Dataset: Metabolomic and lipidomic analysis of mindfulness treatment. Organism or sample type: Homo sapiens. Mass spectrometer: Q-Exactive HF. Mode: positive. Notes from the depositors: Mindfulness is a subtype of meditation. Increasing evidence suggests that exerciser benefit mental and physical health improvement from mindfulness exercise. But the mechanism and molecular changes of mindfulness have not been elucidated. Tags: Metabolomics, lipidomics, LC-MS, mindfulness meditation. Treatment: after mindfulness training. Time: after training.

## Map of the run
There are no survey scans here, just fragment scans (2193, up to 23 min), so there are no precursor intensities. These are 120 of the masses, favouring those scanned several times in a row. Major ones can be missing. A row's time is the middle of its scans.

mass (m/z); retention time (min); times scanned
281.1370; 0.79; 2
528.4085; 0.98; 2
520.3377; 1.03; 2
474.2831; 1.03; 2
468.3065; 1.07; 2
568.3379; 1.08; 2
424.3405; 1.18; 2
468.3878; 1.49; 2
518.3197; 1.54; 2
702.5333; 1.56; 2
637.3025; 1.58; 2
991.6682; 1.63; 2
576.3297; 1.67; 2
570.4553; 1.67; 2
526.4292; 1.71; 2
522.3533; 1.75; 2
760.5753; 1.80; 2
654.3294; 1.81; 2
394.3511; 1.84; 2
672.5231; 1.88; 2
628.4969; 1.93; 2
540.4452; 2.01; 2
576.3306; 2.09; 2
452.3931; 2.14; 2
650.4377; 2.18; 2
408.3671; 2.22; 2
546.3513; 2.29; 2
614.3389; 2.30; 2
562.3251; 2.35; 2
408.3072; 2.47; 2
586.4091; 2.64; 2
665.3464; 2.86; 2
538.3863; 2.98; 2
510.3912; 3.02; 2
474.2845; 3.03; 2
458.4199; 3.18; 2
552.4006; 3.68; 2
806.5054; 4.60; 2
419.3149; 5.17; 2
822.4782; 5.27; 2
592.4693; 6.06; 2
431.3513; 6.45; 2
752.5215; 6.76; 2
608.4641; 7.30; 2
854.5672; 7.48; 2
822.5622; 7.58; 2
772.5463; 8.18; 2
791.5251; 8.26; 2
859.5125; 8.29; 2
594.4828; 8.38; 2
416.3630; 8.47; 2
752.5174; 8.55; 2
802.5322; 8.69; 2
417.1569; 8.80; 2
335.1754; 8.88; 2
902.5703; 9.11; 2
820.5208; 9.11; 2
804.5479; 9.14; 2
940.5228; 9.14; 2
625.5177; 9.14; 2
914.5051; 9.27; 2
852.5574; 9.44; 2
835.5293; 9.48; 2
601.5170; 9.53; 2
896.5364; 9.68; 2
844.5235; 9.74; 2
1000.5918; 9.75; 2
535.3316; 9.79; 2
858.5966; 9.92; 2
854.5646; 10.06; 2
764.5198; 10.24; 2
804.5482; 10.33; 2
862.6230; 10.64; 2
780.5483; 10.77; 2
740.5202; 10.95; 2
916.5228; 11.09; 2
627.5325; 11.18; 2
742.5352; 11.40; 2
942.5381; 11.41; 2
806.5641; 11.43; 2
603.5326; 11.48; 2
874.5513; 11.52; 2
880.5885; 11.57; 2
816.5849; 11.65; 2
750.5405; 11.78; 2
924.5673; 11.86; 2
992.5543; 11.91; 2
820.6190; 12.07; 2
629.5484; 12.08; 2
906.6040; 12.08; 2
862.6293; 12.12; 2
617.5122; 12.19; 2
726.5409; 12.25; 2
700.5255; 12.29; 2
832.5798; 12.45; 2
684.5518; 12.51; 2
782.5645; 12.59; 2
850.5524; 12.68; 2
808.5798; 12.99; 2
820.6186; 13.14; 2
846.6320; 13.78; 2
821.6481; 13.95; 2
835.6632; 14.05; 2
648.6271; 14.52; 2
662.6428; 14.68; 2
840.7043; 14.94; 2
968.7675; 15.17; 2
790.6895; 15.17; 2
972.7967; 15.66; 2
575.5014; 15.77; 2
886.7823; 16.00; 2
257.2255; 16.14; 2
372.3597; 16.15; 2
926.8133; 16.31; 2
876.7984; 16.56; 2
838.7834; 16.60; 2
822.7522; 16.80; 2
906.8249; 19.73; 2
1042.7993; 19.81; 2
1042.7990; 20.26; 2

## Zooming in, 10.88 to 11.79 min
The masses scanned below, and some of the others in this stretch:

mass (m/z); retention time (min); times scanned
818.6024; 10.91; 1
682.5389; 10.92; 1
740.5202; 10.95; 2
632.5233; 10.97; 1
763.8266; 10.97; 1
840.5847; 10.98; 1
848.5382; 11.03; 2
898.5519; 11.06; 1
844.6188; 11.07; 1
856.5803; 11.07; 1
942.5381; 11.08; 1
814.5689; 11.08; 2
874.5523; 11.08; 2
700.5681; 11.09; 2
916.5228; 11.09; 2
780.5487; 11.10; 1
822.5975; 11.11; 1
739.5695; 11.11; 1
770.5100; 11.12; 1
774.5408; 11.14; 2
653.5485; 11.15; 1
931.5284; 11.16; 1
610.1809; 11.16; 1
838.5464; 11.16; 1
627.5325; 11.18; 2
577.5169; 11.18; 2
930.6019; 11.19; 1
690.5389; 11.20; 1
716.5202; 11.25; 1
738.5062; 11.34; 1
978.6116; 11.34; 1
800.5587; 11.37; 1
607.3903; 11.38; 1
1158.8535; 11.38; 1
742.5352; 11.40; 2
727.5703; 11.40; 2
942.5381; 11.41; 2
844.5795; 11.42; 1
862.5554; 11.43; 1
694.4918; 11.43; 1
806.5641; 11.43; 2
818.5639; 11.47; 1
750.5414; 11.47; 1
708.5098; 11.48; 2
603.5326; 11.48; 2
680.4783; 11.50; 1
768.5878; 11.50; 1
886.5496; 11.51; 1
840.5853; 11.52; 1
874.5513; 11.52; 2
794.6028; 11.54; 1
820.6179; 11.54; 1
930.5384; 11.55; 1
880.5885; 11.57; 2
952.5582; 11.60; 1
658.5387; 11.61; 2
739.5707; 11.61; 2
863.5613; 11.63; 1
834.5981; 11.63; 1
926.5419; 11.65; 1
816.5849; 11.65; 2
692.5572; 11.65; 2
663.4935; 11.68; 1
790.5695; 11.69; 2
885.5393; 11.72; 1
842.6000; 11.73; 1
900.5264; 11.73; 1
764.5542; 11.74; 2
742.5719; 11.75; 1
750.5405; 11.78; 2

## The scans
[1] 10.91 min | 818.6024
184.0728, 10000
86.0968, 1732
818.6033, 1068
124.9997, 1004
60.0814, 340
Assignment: Level 3: PC O-40:7 | C48H84NO7P | [M+H]+.
Peak formulas, by exact mass:
- 86.0968 C5H12N+
- 124.9997 C2H6O4P+
- 184.0728 C5H15NO4P+
- 818.6033 C48H85NO7P+ precursor

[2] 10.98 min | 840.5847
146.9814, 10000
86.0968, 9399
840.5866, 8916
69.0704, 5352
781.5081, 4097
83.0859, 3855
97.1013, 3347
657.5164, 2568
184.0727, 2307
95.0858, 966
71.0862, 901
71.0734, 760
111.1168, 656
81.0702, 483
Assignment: Appears at about the same time as scan 1, and together they fit one molecule, C48H84NO7P, as [M+H]+ there and [M+Na]+ here. Probably PC O-40:7, C48H84NO7P, as [M+Na]+. (p = 0.78).
Peak formulas, by exact mass:
- 69.0704 C5H9+
- 71.0862 C5H11+
- 81.0702 C6H9+
- 83.0859 C6H11+
- 86.0968 C5H12N+
- 95.0858 C7H11+
- 97.1013 C7H13+
- 111.1168 C8H15+
- 146.9814 C2H5NaO4P+
- 840.5866 C48H84NNaO7P+ precursor

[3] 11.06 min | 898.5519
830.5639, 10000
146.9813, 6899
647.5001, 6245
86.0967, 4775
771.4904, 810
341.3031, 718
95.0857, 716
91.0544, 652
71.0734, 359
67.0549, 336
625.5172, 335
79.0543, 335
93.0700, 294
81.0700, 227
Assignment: By mass alone: 95.0857 C7H11+, 91.0544 C7H7+, 86.0967 C5H12N+. No formula scored well. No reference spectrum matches.

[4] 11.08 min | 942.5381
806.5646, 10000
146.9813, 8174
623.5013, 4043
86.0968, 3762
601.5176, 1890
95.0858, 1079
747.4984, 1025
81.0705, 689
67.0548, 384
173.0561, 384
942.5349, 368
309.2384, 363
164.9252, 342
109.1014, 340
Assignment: By mass alone: 95.0858 C7H11+, 86.0968 C5H12N+, 81.0705 C6H9+. No formula scored well. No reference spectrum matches.

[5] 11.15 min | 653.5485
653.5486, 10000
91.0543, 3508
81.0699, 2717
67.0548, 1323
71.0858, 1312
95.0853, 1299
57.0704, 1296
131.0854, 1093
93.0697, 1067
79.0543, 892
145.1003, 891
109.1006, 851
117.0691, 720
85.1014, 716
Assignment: Likely formula C43H74O5 ([M+H-H2O]+, ion C43H73O4+). (p = 0.84). Likely class: Glycerolipids.
Peak formulas, by exact mass:
- 57.0704 C4H9+
- 67.0548 C5H7+
- 71.0858 C5H11+
- 79.0543 C6H7+
- 81.0699 C6H9+
- 85.1014 C6H13+
- 91.0543 C7H7+
- 93.0697 C7H9+
- 95.0853 C7H11+
- 109.1006 C8H13+
- 117.0691 C9H9+
- 131.0854 C10H11+
- 145.1003 C11H13+
- 653.5486 C43H73O4+ precursor

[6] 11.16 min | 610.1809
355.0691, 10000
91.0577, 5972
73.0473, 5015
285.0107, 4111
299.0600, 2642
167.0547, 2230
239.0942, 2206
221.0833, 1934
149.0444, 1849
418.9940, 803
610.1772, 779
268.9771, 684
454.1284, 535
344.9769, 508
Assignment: Likely siloxane background ion. (p = 0.95)

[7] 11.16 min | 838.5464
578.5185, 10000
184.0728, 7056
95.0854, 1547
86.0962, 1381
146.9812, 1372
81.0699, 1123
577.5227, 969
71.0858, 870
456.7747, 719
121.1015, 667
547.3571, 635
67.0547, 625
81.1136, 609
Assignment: By mass alone: 121.1015 C9H13+, 95.0854 C7H11+, 86.0962 C5H12N+, 81.0699 C6H9+, 71.0858 C5H11+, 67.0547 C5H7+. No formula scored well. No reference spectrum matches.

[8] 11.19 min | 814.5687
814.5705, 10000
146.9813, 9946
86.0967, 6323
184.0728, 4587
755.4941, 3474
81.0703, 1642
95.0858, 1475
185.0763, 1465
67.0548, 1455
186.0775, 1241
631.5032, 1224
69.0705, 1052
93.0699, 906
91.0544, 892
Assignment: A weak lead: PC O-38:6, C46H82NO7P, [M+Na]+. A better scan would help confirm this. (p = 0.59).
Peak formulas, by exact mass:
- 67.0548 C5H7+
- 69.0705 C5H9+
- 81.0703 C6H9+
- 86.0967 C5H12N+
- 91.0544 C7H7+
- 93.0699 C7H9+
- 95.0858 C7H11+
- 146.9813 C2H5NaO4P+
- 814.5705 C46H82NNaO7P+ precursor

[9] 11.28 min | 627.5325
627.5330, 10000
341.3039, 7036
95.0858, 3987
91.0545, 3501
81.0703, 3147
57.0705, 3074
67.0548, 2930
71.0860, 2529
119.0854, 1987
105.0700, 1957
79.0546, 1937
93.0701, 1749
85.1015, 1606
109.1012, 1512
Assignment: Best ion formula, uncertain: C41H71O4+.
Peak formulas, by exact mass:
- 57.0705 C4H9+
- 67.0548 C5H7+
- 71.0860 C5H11+
- 79.0546 C6H7+
- 81.0703 C6H9+
- 85.1015 C6H13+
- 91.0545 C7H7+
- 93.0701 C7H9+
- 95.0858 C7H11+
- 105.0700 C8H9+
- 109.1012 C8H13+
- 119.0854 C9H11+
- 341.3039 C21H41O3+
- 627.5330 C41H71O4+ precursor

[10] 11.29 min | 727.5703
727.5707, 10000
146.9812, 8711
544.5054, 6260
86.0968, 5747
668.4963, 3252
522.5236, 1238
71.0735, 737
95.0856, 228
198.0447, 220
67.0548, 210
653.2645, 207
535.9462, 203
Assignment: Likely formula C39H81N2O6P ([M+Na]+, ion C39H81N2NaO6P+). (p = 0.91).
Peak formulas, by exact mass:
- 86.0968 C5H12N+
- 146.9812 C2H5NaO4P+
- 522.5236 C34H68NO2+
- 544.5054 C34H67NNaO2+ (C5H14NO4P lost)
- 727.5707 C39H81N2NaO6P+ precursor

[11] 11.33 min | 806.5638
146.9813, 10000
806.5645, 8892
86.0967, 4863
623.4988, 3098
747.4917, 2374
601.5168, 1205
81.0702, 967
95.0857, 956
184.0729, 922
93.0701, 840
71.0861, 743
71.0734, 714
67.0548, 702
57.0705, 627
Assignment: Likely formula C44H82NO8P ([M+Na]+, ion C44H82NNaO8P+). (p = 0.83). Likely class: Glycerophospholipids.
Peak formulas, by exact mass:
- 57.0705 C4H9+
- 67.0548 C5H7+
- 71.0861 C5H11+
- 81.0702 C6H9+
- 86.0967 C5H12N+
- 93.0701 C7H9+
- 95.0857 C7H11+
- 146.9813 C2H5NaO4P+
- 601.5168 C37H70NaO4+
- 623.4988 C39H68NaO4+ (C5H14NO4P lost)
- 747.4917 C41H73NaO8P+ (C3H9N lost)
- 806.5645 C44H82NNaO8P+ precursor

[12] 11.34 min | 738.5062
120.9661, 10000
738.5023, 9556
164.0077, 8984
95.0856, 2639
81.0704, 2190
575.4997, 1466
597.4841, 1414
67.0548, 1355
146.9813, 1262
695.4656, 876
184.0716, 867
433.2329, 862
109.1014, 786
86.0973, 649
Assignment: Ion formula C39H74NNaO8P+; adduct and structure open. (p = 0.97). Likely class: Glycerophospholipids.
Peak formulas, by exact mass:
- 67.0548 C5H7+
- 81.0704 C6H9+
- 86.0973 C5H12N+
- 95.0856 C7H11+
- 109.1014 C8H13+
- 146.9813 C2H5NaO4P+
- 164.0077 C2H8NNaO4P+
- 433.2329 C19H39NaO7P+
- 575.4997 C35H68NaO4+ (C4H6NO4P lost)
- 597.4841 C37H66NaO4+ (C2H8NO4P lost)
- 695.4656 C37H69NaO8P+ (C2H5N lost)
- 738.5023 C39H74NNaO8P+ precursor

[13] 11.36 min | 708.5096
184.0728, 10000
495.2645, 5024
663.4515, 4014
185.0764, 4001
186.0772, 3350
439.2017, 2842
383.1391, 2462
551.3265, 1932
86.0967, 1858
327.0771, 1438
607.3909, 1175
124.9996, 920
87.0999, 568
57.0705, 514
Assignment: By mass alone: 86.0967 C5H12N+, 57.0705 C4H9+. No formula scored well. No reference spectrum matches.

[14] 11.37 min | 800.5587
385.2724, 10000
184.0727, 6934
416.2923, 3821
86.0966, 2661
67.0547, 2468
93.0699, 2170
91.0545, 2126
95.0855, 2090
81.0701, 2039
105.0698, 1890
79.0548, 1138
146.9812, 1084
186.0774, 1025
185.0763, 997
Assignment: By mass alone: 105.0698 C8H9+, 95.0855 C7H11+, 93.0699 C7H9+, 91.0545 C7H7+, 86.0966 C5H12N+, 81.0701 C6H9+, 79.0548 C6H7+, 67.0547 C5H7+. No formula scored well. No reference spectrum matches.

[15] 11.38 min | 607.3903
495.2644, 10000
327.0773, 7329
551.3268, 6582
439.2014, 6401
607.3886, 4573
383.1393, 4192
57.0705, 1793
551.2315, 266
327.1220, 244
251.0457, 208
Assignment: Likely formula C38H55O4P ([M+H]+, ion C38H56O4P+). (p = 0.97). Likely class: Organic phosphoric acids and derivatives.
Chance of each structure for C38H55O4P [M+H]+:
- CC(C)(C)c1ccc(OP(=O)(Oc2ccc(C(C)(C)C)cc2C(C)(C)C)Oc2ccc(C(C)(C)C)cc2C(C)(C)C)cc1 (in silico), p=0.15
- (2-tert-butylphenyl) bis(2,4-ditert-butylphenyl) phosphate, CC(C)(C)c1ccc(OP(=O)(Oc2ccccc2C(C)(C)C)Oc2ccc(C(C)(C)C)cc2C(C)(C)C)c(C(C)(C)C)c1, p=0.14
- not listed, p=0.71
Peak formulas, by exact mass:
- 57.0705 C4H9+
- 327.0773 C18H16O4P+
- 383.1393 C22H24O4P+
- 495.2644 C30H40O4P+ (C8H16 lost)
- 551.3268 C34H48O4P+ (C4H8 lost)
- 607.3886 C38H56O4P+ precursor

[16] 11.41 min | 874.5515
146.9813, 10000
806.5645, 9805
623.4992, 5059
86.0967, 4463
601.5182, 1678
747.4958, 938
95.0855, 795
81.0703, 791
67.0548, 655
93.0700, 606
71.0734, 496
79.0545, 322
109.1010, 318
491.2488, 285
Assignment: By mass alone: 95.0855 C7H11+, 93.0700 C7H9+, 86.0967 C5H12N+, 81.0703 C6H9+, 67.0548 C5H7+. No formula scored well. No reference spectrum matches.

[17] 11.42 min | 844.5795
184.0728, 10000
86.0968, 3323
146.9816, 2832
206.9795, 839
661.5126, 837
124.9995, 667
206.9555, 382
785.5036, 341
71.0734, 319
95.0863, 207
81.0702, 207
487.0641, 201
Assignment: Best ion formula, uncertain: C49H83NO8P+.
Peak formulas, by exact mass:
- 86.0968 C5H12N+
- 124.9995 C2H6O4P+
- 184.0728 C5H15NO4P+

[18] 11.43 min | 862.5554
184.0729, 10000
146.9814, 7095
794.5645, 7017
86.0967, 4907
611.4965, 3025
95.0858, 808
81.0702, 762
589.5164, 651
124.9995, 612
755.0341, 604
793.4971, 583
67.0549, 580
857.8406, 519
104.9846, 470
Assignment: By mass alone: 95.0858 C7H11+, 86.0967 C5H12N+, 81.0702 C6H9+, 67.0549 C5H7+. No formula scored well. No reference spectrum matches.

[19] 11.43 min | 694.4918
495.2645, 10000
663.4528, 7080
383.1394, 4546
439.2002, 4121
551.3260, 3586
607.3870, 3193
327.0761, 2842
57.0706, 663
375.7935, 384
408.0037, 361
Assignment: Precursor loses CH5N to 663.4528. Formula candidates: C36H74NO7P2+, score 0.63. Top candidate: [M+H]+ of C36H73NO7P2. If C36H74NO7P2+: peaks explained: 663.4528 C35H69O7P2+, 607.3870 C31H61O7P2+, 551.3260 C27H53O7P2+, 495.2645 C23H45O7P2+, 439.2002 C19H37O7P2+, 383.1394 C15H29O7P2+, 327.0761 C11H21O7P2+, 57.0706 C4H9+. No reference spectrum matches.

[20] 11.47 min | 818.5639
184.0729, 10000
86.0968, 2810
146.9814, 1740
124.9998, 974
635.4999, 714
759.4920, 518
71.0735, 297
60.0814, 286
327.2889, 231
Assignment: Ion formula C45H82NNaO8P+; adduct and structure open. (p = 0.97). Likely class: Glycerophospholipids.
Peak formulas, by exact mass:
- 86.0968 C5H12N+
- 146.9814 C2H5NaO4P+
- 759.4920 C42H73NaO8P+ (C3H9N lost)

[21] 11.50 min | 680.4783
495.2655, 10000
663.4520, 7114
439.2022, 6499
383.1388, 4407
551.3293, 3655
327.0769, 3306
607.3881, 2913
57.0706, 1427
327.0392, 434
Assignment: [M+NH4]+ of C42H63O4P, probably Tris(2,4-di-tert-butylphenyl)phosphate, CC(C)(C)c1ccc(OP(=O)(Oc2ccc(C(C)(C)C)cc2C(C)(C)C)Oc2ccc(C(C)(C)C)cc2C(C)(C)C)c(C(C)(C)C)c1. (p = 0.84).
Chance of each structure for C42H63O4P [M+NH4]+:
- Tris(2,4-di-tert-butylphenyl)phosphate, CC(C)(C)c1ccc(OP(=O)(Oc2ccc(C(C)(C)C)cc2C(C)(C)C)Oc2ccc(C(C)(C)C)cc2C(C)(C)C)c(C(C)(C)C)c1, p=0.84
- not listed, p=0.16
Peak formulas, by exact mass:
- 57.0706 C4H9+ (*C(C)(C)C)
- 439.2022 C26H32O4P+
- 495.2655 C30H40O4P+ (C12H27N lost)
- 551.3293 C34H48O4P+ (C8H19N lost)
- 663.4520 C42H64O4P+ (NH3 lost)

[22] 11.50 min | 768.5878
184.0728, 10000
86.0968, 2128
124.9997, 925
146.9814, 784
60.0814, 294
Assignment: Ion formula C44H83NO7P+; adduct and structure open. (p = 0.96).
Peak formulas, by exact mass:
- 86.0968 C5H12N+
- 124.9997 C2H6O4P+
- 184.0728 C5H15NO4P+

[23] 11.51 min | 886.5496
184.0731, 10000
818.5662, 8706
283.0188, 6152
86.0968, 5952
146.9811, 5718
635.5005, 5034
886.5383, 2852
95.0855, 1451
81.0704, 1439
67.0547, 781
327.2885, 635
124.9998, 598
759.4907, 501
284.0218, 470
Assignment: By mass alone: 95.0855 C7H11+, 86.0968 C5H12N+, 81.0704 C6H9+, 67.0547 C5H7+. No formula scored well. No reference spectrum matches.

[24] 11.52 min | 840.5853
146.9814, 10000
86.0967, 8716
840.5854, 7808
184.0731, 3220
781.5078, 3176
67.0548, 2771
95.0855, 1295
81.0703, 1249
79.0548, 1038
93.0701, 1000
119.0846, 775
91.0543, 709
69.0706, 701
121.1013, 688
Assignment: A weak lead: PC O-40:7, C48H84NO7P, [M+Na]+. This ion alone may not settle the call. (p = 0.66).
Peak formulas, by exact mass:
- 67.0548 C5H7+
- 69.0706 C5H9+
- 79.0548 C6H7+
- 81.0703 C6H9+
- 86.0967 C5H12N+
- 91.0543 C7H7+
- 93.0701 C7H9+
- 95.0855 C7H11+
- 121.1013 C9H13+
- 146.9814 C2H5NaO4P+
- 840.5854 C48H84NNaO7P+ precursor

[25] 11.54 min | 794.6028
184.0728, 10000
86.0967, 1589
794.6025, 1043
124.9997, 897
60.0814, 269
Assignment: [M+H]+ of PC O-38:5, C46H84NO7P (rule-based lipid annotation).
Peak formulas, by exact mass:
- 86.0967 C5H12N+
- 124.9997 C2H6O4P+
- 184.0728 C5H15NO4P+
- 794.6025 C46H85NO7P+ precursor

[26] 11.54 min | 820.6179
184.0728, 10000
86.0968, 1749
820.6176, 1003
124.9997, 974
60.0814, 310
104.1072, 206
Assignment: ether phosphatidylcholine; PC O-40:6; C48H86NO7P; [M+H]+.
Peak formulas, by exact mass:
- 86.0968 C5H12N+
- 124.9997 C2H6O4P+
- 184.0728 C5H15NO4P+
- 820.6176 C48H87NO7P+ precursor

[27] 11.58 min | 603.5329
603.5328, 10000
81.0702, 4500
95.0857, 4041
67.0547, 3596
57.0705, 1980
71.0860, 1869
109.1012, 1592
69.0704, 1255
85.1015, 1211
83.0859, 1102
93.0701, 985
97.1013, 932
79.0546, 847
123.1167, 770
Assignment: Ion formula C39H71O4+; adduct and structure open. (p = 1.00). Likely class: Glycerolipids.
Peak formulas, by exact mass:
- 57.0705 C4H9+
- 67.0547 C5H7+
- 69.0704 C5H9+
- 71.0860 C5H11+
- 79.0546 C6H7+
- 81.0702 C6H9+
- 83.0859 C6H11+
- 85.1015 C6H13+
- 93.0701 C7H9+
- 95.0857 C7H11+
- 97.1013 C7H13+
- 109.1012 C8H13+
- 123.1167 C9H15+
- 603.5328 C39H71O4+ precursor

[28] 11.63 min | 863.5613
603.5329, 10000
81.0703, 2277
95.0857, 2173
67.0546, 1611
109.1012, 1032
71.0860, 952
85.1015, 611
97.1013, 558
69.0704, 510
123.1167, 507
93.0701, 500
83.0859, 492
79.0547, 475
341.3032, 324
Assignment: Likely formula C45H83O13P ([M+H]+, ion C45H84O13P+). (p = 0.95). Likely class: Glycerophospholipids.
Peak formulas, by exact mass:
- 67.0546 C5H7+
- 69.0704 C5H9+
- 71.0860 C5H11+
- 79.0547 C6H7+
- 81.0703 C6H9+
- 83.0859 C6H11+
- 85.1015 C6H13+
- 93.0701 C7H9+
- 95.0857 C7H11+
- 97.1013 C7H13+
- 109.1012 C8H13+
- 123.1167 C9H15+
- 603.5329 C39H71O4+

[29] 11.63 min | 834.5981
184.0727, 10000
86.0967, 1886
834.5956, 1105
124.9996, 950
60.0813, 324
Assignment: phosphatidylcholine; PC 40:6; C48H84NO8P; [M+H]+.
Peak formulas, by exact mass:
- 86.0967 C5H12N+
- 124.9996 C2H6O4P+
- 184.0727 C5H15NO4P+
- 834.5956 C48H85NO8P+ precursor

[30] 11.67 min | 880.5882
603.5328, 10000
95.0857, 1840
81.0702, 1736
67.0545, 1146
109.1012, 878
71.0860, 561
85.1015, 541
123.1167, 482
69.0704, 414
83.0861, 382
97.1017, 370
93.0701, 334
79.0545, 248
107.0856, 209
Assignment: Appears at about the same time as scan 28, and the two masses fit one molecule, C45H83O13P, as [M+H]+ there and [M+NH4]+ here. phosphatidylinositol; PI 36:2; C45H83O13P; [M+NH4]+.
Peak formulas, by exact mass:
- 67.0545 C5H7+
- 69.0704 C5H9+
- 71.0860 C5H11+
- 81.0702 C6H9+
- 85.1015 C6H13+
- 95.0857 C7H11+
- 109.1012 C8H13+
- 123.1167 C9H15+
- 603.5328 C39H71O4+

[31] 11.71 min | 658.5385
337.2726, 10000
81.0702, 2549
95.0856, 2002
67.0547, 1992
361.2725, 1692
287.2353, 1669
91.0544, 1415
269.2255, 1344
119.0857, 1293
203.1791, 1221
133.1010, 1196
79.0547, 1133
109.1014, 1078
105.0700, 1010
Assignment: Likely formula C41H68O5 ([M+NH4]+, ion C41H72NO5+). (p = 1.00). Likely class: Glycerolipids.
Peak formulas, by exact mass:
- 67.0547 C5H7+
- 79.0547 C6H7+
- 81.0702 C6H9+
- 91.0544 C7H7+
- 95.0856 C7H11+
- 105.0700 C8H9+
- 109.1014 C8H13+
- 119.0857 C9H11+
- 133.1010 C10H13+
- 203.1791 C15H23+
- 269.2255 C20H29+
- 337.2726 C21H37O3+
- 361.2725 C23H37O3+

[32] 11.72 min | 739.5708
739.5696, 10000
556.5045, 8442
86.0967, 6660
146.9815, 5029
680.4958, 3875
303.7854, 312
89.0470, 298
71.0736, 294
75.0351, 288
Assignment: Likely formula C40H81N2O6P ([M+Na]+, ion C40H81N2NaO6P+). (p = 0.98).
Peak formulas, by exact mass:
- 86.0967 C5H12N+
- 146.9815 C2H5NaO4P+
- 556.5045 C35H67NNaO2+ (C5H14NO4P lost)
- 739.5696 C40H81N2NaO6P+ precursor

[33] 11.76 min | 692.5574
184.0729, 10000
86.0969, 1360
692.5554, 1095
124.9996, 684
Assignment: Lipid: PC O-30:0 (C38H78NO7P, [M+H]+).
Peak formulas, by exact mass:
- 86.0969 C5H12N+
- 124.9996 C2H6O4P+
- 184.0729 C5H15NO4P+
- 692.5554 C38H79NO7P+ precursor

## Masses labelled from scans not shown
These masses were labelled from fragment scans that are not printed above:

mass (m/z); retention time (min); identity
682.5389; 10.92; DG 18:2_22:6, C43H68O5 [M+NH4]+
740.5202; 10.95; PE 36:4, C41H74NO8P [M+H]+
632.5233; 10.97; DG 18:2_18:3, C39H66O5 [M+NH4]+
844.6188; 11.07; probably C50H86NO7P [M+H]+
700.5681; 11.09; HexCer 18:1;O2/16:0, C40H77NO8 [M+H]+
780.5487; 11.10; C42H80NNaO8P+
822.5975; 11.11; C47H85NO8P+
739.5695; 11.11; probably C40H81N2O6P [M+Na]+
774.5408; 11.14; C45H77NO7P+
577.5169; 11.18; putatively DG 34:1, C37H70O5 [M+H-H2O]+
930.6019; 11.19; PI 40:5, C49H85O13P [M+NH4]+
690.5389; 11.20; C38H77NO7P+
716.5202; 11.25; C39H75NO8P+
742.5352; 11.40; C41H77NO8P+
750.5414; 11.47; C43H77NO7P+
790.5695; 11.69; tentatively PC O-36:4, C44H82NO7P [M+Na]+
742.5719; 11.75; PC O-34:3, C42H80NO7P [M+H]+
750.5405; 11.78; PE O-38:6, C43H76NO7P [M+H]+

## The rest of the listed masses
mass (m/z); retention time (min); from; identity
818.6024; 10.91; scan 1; PC O-40:7, C48H84NO7P [M+H]+
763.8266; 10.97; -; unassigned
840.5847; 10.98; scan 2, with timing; probably [M+Na]+ of the molecule that gives 818.6024 (PC O-40:7)
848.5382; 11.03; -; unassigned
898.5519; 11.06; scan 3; unassigned
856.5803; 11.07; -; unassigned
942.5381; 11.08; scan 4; unassigned
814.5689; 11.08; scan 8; tentatively PC O-38:6, C46H82NO7P [M+Na]+
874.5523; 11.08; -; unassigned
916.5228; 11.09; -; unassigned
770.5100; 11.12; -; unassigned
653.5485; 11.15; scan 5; probably C43H74O5 [M+H-H2O]+
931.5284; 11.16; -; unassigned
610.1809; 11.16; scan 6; probably a siloxane background ion
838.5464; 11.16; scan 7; unassigned
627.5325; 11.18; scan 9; tentatively C41H71O4+
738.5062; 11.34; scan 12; C39H74NNaO8P+
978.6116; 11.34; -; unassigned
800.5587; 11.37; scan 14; unassigned
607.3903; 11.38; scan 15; probably C38H55O4P [M+H]+
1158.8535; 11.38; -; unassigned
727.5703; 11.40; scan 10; probably C39H81N2O6P [M+Na]+
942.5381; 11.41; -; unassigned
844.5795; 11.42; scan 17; tentatively C49H83NO8P+
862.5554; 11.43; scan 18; unassigned
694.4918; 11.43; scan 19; unassigned
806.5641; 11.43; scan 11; probably C44H82NO8P [M+Na]+
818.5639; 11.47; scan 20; C45H82NNaO8P+
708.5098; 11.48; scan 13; unassigned
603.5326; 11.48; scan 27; C39H71O4+
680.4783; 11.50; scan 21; likely Tris(2,4-di-tert-butylphenyl)phosphate, C42H63O4P [M+NH4]+, usually a lab contaminant
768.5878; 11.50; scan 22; C44H83NO7P+
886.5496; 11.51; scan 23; unassigned
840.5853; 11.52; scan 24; tentatively PC O-40:7, C48H84NO7P [M+Na]+
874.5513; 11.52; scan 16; unassigned
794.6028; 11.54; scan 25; PC O-38:5, C46H84NO7P [M+H]+
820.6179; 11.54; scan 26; PC O-40:6, C48H86NO7P [M+H]+
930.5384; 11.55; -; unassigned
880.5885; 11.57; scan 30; PI 36:2, C45H83O13P [M+NH4]+
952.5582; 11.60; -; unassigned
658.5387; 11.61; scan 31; probably C41H68O5 [M+NH4]+
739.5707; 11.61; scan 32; probably C40H81N2O6P [M+Na]+
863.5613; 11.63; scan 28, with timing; probably [M+H]+ of the molecule that gives 880.5885 (PI 36:2)
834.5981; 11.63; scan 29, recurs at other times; PC 40:6, C48H84NO8P [M+H]+ (perhaps background, or a peak's tail)
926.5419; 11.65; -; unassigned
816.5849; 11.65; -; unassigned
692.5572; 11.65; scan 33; PC O-30:0, C38H78NO7P [M+H]+
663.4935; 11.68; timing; probably [M+Na]+ of the molecule that gives 658.5387 (C41H68O5)
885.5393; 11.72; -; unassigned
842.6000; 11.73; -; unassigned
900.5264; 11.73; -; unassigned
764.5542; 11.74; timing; probably [M+Na]+ of the molecule that gives 742.5719 (PC O-34:3)

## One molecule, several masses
- At 10.91 min, 2 masses probably come from one molecule, PC O-40:7 (C48H84NO7P): 818.6024 [M+H]+ and 840.5847 [M+Na]+.
- At 11.57 min, 2 masses probably come from one molecule, PI 36:2 (C45H83O13P): 880.5885 [M+NH4]+ and 863.5613 [M+H]+.
- At 11.61 min, 2 masses probably come from one molecule, C41H68O5: 658.5387 [M+NH4]+ and 663.4935 [M+Na]+.
- At 11.75 min, 2 masses probably come from one molecule, PC O-34:3 (C42H80NO7P): 742.5719 [M+H]+ and 764.5542 [M+Na]+.